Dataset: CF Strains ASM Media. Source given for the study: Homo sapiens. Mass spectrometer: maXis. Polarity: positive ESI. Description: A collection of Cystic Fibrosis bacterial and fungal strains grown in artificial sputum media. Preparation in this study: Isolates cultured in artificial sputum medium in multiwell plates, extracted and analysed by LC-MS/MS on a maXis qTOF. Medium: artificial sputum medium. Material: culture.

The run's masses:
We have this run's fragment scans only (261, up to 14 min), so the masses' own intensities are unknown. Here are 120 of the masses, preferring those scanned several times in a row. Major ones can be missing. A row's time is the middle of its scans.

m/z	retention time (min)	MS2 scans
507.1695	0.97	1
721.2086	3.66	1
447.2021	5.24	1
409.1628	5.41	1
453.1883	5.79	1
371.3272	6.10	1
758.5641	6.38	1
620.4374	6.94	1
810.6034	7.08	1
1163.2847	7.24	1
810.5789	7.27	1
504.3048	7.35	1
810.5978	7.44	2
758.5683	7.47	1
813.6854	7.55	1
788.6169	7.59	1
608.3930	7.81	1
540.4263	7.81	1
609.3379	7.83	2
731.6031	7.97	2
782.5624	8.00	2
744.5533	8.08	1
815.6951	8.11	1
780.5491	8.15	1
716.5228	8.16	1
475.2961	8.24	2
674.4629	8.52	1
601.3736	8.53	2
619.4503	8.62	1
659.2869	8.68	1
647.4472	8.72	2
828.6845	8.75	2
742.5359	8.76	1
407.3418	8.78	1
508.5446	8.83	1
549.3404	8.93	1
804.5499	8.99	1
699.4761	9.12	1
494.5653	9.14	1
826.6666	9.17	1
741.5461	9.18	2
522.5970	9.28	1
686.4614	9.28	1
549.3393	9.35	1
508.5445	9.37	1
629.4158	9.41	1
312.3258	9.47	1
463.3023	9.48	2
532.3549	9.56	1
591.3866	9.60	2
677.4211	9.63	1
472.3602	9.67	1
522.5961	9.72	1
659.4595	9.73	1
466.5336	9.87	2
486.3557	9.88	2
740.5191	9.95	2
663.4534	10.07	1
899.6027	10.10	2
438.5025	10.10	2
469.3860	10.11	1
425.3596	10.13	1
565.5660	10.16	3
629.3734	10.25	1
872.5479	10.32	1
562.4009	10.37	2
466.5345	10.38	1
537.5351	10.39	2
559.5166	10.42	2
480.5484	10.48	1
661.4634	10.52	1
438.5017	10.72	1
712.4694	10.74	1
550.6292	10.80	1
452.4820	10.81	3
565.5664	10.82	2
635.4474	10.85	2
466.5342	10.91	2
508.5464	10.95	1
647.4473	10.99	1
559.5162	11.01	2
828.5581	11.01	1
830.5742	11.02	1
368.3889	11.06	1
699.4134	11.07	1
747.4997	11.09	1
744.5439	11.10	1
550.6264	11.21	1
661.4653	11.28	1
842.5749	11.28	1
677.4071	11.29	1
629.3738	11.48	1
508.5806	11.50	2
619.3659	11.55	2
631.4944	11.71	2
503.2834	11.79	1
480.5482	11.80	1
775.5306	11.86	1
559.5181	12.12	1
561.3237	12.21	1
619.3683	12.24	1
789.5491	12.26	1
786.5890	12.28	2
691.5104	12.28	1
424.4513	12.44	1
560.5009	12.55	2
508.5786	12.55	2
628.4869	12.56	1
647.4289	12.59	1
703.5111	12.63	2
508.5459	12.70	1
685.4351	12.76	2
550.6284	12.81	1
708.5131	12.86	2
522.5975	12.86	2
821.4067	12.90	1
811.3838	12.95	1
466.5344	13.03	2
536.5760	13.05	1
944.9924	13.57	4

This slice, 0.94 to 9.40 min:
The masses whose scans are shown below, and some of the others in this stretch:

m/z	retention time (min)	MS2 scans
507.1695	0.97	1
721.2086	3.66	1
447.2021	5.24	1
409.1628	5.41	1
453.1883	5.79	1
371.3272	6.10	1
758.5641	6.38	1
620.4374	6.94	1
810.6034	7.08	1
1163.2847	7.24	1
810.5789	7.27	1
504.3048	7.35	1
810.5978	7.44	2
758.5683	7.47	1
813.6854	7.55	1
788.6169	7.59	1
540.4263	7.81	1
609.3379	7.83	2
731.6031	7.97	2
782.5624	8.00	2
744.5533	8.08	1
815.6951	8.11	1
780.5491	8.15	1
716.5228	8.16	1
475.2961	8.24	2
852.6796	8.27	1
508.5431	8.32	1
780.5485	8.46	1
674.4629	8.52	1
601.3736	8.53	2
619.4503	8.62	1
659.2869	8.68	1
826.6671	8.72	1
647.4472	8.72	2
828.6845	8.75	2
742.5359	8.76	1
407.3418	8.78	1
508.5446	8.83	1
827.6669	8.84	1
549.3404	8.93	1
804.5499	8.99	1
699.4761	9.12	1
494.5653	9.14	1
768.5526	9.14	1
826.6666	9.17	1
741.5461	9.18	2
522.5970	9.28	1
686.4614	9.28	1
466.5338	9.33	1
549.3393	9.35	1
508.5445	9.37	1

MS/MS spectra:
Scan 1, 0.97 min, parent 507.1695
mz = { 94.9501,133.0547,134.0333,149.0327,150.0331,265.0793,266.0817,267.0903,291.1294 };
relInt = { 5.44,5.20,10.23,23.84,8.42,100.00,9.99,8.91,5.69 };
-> Ion formula C20H28N4NaO10+; adduct and structure open.
Fragment ions:
m/z 134.0333 C4H5N3NaO+
m/z 149.0327 C5H6N2NaO2+

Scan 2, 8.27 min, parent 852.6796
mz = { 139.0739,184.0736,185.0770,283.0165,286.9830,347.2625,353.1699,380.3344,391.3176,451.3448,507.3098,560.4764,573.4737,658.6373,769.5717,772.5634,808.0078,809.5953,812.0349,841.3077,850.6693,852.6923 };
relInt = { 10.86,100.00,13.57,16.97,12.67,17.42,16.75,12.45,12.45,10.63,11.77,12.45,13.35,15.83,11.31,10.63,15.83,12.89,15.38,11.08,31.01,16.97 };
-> Level 3: PC O-42:4 | C50H94NO7P | [M+H]+.
Fragment ions:
m/z 184.0736 C5H15NO4P+
m/z 353.1699 C15H30O7P+
m/z 380.3344 C27H42N+
m/z 391.3176 C25H43O3+
m/z 560.4764 C32H67NO4P+
m/z 852.6923 precursor

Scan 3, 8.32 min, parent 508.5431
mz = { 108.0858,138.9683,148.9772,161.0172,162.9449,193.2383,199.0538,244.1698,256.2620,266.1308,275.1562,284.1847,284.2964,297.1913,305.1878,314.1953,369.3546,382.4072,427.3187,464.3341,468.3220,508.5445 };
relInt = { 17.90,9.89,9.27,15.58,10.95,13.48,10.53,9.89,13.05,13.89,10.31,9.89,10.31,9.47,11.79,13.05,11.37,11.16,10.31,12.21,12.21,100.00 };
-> Ion formula probably C34H70NO+. A better scan would help confirm this.

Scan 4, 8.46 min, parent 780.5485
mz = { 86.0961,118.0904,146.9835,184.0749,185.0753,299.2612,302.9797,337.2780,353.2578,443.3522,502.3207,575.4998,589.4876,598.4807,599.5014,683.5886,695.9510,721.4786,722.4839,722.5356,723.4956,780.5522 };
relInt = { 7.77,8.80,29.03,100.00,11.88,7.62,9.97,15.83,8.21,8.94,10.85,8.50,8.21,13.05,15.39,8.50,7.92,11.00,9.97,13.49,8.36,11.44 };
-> Tentatively the lipid PC 36:5 (C44H78NO8P, [M+H]+).
Fragment ions:
m/z 86.0961 C5H12N+
m/z 146.9835 C4H4O4P+
m/z 443.3522 C29H47O3+
m/z 599.5014 C39H67O4+
m/z 721.4786 C41H70O8P+ (loss of C3H9N)
m/z 723.4956 C41H72O8P+ (loss of C3H7N)
m/z 780.5522 precursor

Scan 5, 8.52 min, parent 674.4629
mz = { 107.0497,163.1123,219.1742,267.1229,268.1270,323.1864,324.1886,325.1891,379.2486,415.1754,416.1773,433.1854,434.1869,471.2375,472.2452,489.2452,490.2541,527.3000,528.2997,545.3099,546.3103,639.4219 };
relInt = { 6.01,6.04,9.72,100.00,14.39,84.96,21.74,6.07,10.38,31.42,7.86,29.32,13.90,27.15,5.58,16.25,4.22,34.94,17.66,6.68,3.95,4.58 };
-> Likely CC(C)(C)c1cc(CCC(=O)OCC(CO)(CO)COC(=O)CCc2cc(C(C)(C)C)c(O)c(C(C)(C)C)c2)cc(C(C)(C)C)c1O (C39H60O8, [M+NH4]+).
Chance of each structure for C39H60O8 [M+NH4]+:
CC(C)(C)c1cc(CCC(=O)OCC(CO)(CO)COC(=O)CCc2cc(C(C)(C)C)c(O)c(C(C)(C)C)c2)cc(C(C)(C)C)c1O: 0.74
something else: 0.26
Fragment ions:
m/z 107.0497 C7H7O+ hydroxybenzyl
m/z 163.1123 C11H15O+
m/z 219.1742 C15H23O+ from *Cc1cc(C(C)(C)C)c(O)c(C(C)(C)C)c1
m/z 267.1229 C14H19O5+
m/z 323.1864 C18H27O5+
m/z 379.2486 C22H35O5+
m/z 433.1854 C23H29O8+
m/z 489.2452 C27H37O8+
m/z 545.3099 C31H45O8+
m/z 639.4219 C39H59O7+ (loss of H2O + NH3)

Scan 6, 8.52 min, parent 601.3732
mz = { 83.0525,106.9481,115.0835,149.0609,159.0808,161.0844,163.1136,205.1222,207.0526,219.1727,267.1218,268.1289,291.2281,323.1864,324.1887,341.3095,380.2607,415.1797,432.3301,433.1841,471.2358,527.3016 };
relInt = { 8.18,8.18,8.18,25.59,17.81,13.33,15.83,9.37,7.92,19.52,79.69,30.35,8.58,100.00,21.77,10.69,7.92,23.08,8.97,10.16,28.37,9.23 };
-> C35H53O8+; most likely C35H52O8 as [M+H]+. No structure assigned.
Chance of each structure for C35H52O8 [M+H]+:
CC(C)(C)c1cc(CCC(=O)OCC(CO)(CO)COC(=O)CCc2cc(C(C)(C)C)c(O)c(C(C)(C)C)c2)ccc1O (in silico): 0.12
something else: 0.88
Fragment ions:
m/z 149.0609 C9H9O2+
m/z 159.0808 C11H11O+
m/z 205.1222 C13H17O2+
m/z 219.1727 C15H23O+
m/z 267.1218 C14H19O5+
m/z 323.1864 C18H27O5+
m/z 433.1841 C23H29O8+
m/z 471.2358 C27H35O7+
m/z 527.3016 C31H43O7+ (loss of C4H10O)

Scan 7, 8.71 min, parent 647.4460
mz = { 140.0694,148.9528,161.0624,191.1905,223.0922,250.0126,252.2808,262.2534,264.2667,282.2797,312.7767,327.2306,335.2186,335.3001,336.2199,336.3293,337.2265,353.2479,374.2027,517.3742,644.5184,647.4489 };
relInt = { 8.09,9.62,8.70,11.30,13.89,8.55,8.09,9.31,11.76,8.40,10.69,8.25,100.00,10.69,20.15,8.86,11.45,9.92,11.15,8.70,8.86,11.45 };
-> Ion formula probably C36H64NaO8+. This spectrum alone may not be enough to confirm it.

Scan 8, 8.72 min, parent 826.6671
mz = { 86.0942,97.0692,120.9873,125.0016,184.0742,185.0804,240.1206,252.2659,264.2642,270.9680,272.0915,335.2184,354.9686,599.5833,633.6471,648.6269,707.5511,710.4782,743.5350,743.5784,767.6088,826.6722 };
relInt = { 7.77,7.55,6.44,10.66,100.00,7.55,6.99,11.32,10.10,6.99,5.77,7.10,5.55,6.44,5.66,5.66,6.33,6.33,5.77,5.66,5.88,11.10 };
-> ether phosphatidylcholine; PC O-40:3; C48H92NO7P; [M+H]+.
Fragment ions:
m/z 648.6269 C42H82NO3+
m/z 826.6722 precursor

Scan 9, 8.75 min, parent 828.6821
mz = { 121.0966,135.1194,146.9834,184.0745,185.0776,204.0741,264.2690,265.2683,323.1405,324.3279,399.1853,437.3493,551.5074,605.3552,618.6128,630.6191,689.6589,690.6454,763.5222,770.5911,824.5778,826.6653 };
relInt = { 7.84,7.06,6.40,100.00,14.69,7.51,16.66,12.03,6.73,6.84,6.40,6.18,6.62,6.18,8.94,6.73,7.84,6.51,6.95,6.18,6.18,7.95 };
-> Ion formula probably C48H95NO7P+.
Fragment ions:
m/z 146.9834 C4H4O4P+
m/z 264.2690 C18H34N+
m/z 324.3279 C21H42NO+
m/z 551.5074 C35H67O4+
m/z 630.6191 C42H80NO2+
m/z 689.6589 C42H90O4P+

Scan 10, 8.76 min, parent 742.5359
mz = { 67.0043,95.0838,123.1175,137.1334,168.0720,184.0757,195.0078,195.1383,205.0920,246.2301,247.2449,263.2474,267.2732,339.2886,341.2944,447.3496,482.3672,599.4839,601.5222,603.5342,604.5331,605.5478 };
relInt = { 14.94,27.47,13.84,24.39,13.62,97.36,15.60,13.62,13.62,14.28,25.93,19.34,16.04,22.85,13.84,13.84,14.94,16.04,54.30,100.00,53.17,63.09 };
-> Ion formula probably C41H77NO8P+.
Fragment ions:
m/z 123.1175 C9H15+
m/z 137.1334 C10H17+
m/z 184.0757 C12H10NO+
m/z 195.1383 C12H19O2+
m/z 339.2886 C21H39O3+
m/z 447.3496 C28H47O4+
m/z 601.5222 C39H69O4+
m/z 603.5342 C39H71O4+
m/z 604.5331 C38H70NO4+
m/z 605.5478 C39H73O4+

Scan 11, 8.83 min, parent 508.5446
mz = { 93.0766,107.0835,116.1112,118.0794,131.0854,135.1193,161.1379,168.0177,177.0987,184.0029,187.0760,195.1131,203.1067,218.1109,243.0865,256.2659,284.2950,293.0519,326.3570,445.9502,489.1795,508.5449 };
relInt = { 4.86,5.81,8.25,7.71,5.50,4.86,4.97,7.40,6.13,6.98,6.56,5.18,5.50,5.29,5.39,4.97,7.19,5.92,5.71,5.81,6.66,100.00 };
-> Ion formula probably C34H70NO+. A better scan would help confirm this.

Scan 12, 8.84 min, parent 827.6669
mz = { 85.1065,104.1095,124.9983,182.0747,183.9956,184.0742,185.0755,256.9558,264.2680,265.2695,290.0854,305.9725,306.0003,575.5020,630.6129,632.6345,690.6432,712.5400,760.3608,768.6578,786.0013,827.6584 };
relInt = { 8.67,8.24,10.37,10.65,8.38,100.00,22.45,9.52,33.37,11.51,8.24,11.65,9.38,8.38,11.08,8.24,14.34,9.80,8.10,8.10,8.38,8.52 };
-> Ion formula probably C47H92N2O7P+.
Fragment ions:
m/z 124.9983 C4HN2O3+
m/z 264.2680 C18H34N+
m/z 632.6345 C42H82NO2+
m/z 690.6432 C44H84NO4+
m/z 827.6584 precursor

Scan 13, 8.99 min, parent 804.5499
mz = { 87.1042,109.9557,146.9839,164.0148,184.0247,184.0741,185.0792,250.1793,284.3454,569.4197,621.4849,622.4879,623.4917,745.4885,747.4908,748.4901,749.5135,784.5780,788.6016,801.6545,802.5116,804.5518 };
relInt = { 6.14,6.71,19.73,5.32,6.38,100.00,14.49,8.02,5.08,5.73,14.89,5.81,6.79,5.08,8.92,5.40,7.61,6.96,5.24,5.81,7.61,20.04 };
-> Likely the lipid PC 38:7 (C46H78NO8P, [M+H]+).
Fragment ions:
m/z 146.9839 C4H4O4P+
m/z 184.0247 C7H6NO5+
m/z 184.0741 C5H15NO4P+
m/z 250.1793 C15H24NO2+
m/z 747.4908 C43H72O8P+ (loss of C3H7N)
m/z 748.4901 C42H71NO8P+ (loss of C4H8)
m/z 749.5135 C43H74O8P+ (loss of C3H5N)
m/z 804.5518 precursor

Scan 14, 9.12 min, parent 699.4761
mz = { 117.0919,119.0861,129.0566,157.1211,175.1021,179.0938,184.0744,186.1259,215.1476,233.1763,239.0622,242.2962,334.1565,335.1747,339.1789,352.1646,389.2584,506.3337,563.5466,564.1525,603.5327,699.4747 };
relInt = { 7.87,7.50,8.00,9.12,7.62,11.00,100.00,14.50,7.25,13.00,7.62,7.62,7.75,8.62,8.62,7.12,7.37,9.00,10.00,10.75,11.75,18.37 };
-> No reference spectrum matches. No formula scored well. By mass alone: 119.0861 C9H11+, 117.0919 C6H13O2+.

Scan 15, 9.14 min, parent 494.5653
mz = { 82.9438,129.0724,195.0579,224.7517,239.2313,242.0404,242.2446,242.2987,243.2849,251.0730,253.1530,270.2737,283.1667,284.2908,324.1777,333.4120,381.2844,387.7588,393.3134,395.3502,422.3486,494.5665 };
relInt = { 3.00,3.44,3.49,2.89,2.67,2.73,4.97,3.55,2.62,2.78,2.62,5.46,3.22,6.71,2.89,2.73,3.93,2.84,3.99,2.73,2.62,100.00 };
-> Ion formula probably C34H72N+. A better scan would help confirm this.

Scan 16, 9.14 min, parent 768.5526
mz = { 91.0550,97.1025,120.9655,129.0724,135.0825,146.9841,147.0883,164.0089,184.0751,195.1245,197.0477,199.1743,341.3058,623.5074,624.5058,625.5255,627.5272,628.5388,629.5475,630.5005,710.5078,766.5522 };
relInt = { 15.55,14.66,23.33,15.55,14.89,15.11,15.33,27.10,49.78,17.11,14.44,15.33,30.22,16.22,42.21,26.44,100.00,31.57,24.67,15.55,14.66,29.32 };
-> Ion formula probably C43H79NO8P+. Class: Glycerophospholipids.
Fragment ions:
m/z 91.0550 C7H7+
m/z 97.1025 C7H13+
m/z 146.9841 C4H4O4P+
m/z 184.0751 C12H10NO+
m/z 341.3058 C21H41O3+
m/z 623.5074 C41H67O4+
m/z 628.5388 C37H75NO4P+
m/z 630.5005 C39H69NO3P+
m/z 710.5078 C40H73NO7P+ (loss of C3H6O)

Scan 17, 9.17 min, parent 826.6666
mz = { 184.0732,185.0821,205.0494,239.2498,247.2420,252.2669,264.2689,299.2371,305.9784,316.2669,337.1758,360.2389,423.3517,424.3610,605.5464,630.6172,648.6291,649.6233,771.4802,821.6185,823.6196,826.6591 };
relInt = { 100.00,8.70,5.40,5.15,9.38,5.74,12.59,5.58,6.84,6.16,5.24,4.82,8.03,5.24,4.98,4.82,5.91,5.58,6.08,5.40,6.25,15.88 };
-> [M+H]+ of PC O-40:3, C48H92NO7P (rule-based lipid annotation).
Fragment ions:
m/z 184.0732 C5H15NO4P+
m/z 185.0821 C9H13O4+
m/z 205.0494 C11H9O4+
m/z 247.2420 C18H31+
m/z 252.2669 C17H34N+
m/z 264.2689 C18H34N+
m/z 299.2371 C21H31O+
m/z 337.1758 C15H30O6P+
m/z 424.3610 C29H46NO+
m/z 630.6172 C42H80NO2+
m/z 648.6291 C42H82NO3+
m/z 649.6233 C46H81O+
m/z 826.6591 precursor

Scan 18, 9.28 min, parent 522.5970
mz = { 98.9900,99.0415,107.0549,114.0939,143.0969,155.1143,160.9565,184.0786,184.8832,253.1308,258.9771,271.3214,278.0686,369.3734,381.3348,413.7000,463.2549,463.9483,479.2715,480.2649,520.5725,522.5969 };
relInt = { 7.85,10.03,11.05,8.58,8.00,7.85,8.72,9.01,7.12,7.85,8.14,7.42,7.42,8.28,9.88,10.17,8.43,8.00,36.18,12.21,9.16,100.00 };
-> Ion formula probably C36H76N+.

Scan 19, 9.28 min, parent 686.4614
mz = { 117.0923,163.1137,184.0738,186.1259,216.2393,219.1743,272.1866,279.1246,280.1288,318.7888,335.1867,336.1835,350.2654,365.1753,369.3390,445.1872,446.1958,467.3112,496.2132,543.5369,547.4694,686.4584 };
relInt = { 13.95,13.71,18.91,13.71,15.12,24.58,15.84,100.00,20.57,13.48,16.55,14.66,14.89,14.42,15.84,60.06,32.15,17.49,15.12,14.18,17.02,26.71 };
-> C40H64NO8+; most likely C40H60O8 as [M+NH4]+. No structure assigned. Class: Benzene and substituted derivatives. A better scan would help confirm this.
Fragment ions:
m/z 117.0923 C6H13O2+
m/z 219.1743 C15H23O+
m/z 272.1866 C14H26NO4+
m/z 279.1246 C15H19O5+
m/z 335.1867 C19H27O5+
m/z 336.1835 C18H26NO5+
m/z 365.1753 C23H25O4+
m/z 445.1872 C24H29O8+
m/z 686.4584 precursor

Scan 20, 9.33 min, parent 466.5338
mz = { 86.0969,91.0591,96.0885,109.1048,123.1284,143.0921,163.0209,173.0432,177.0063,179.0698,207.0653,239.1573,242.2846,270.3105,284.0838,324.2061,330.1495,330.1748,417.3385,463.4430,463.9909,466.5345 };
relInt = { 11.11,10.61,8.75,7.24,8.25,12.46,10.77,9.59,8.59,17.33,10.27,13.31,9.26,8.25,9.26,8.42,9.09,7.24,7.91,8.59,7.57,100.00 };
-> Ion formula probably C32H68N+. A better scan would help confirm this.

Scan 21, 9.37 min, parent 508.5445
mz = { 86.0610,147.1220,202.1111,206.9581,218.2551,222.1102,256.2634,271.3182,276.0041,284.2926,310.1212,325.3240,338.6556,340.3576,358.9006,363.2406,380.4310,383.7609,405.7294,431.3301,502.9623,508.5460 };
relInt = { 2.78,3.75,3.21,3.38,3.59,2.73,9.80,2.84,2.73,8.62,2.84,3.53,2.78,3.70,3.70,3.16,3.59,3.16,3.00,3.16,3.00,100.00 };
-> Ion formula probably C34H70NO+.

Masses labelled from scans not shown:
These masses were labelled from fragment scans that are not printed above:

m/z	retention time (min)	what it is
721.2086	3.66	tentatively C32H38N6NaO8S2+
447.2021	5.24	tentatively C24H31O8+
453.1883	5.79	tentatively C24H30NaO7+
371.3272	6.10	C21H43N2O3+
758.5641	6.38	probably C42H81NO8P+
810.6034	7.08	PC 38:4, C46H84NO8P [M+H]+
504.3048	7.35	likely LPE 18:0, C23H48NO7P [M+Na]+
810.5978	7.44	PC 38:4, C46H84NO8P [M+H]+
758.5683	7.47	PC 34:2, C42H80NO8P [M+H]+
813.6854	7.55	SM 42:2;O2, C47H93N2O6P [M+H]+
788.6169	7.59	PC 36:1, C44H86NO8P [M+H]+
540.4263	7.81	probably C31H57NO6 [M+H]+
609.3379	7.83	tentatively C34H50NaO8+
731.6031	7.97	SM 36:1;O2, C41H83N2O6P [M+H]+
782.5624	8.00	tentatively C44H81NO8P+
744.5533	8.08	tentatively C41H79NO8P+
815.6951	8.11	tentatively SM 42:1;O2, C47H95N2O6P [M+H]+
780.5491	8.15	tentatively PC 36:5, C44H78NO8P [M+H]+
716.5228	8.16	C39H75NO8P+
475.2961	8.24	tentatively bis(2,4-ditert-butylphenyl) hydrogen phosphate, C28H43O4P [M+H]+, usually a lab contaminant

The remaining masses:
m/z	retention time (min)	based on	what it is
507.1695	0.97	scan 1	C20H28N4NaO10+
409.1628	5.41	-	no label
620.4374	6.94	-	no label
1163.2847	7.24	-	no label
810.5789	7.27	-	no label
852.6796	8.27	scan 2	PC O-42:4, C50H94NO7P [M+H]+
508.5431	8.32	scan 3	tentatively C34H70NO+
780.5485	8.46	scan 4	tentatively PC 36:5, C44H78NO8P [M+H]+
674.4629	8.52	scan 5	likely CC(C)(C)c1cc(CCC(=O)OCC(CO)(CO)COC(=O)CCc2cc(C(C)(C)C)c(O)c(C(C)(C)C)c2)cc(C(C)(C)C)c1O, C39H60O8 [M+NH4]+, usually a lab contaminant
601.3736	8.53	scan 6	probably C35H52O8 [M+H]+
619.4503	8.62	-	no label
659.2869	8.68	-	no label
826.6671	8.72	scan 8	PC O-40:3, C48H92NO7P [M+H]+
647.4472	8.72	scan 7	tentatively C36H64NaO8+
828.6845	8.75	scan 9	tentatively C48H95NO7P+
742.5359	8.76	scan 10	tentatively C41H77NO8P+
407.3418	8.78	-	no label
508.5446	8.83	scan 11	tentatively C34H70NO+
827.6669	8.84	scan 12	tentatively C47H92N2O7P+
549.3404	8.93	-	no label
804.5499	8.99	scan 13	likely PC 38:7, C46H78NO8P [M+H]+
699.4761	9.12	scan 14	no label
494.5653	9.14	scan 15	tentatively C34H72N+
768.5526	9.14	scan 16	tentatively C43H79NO8P+
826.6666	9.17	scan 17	PC O-40:3, C48H92NO7P [M+H]+
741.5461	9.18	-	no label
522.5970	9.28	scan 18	tentatively C36H76N+
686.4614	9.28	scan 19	probably C40H60O8 [M+NH4]+
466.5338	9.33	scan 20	tentatively C32H68N+
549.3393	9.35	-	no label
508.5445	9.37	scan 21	tentatively C34H70NO+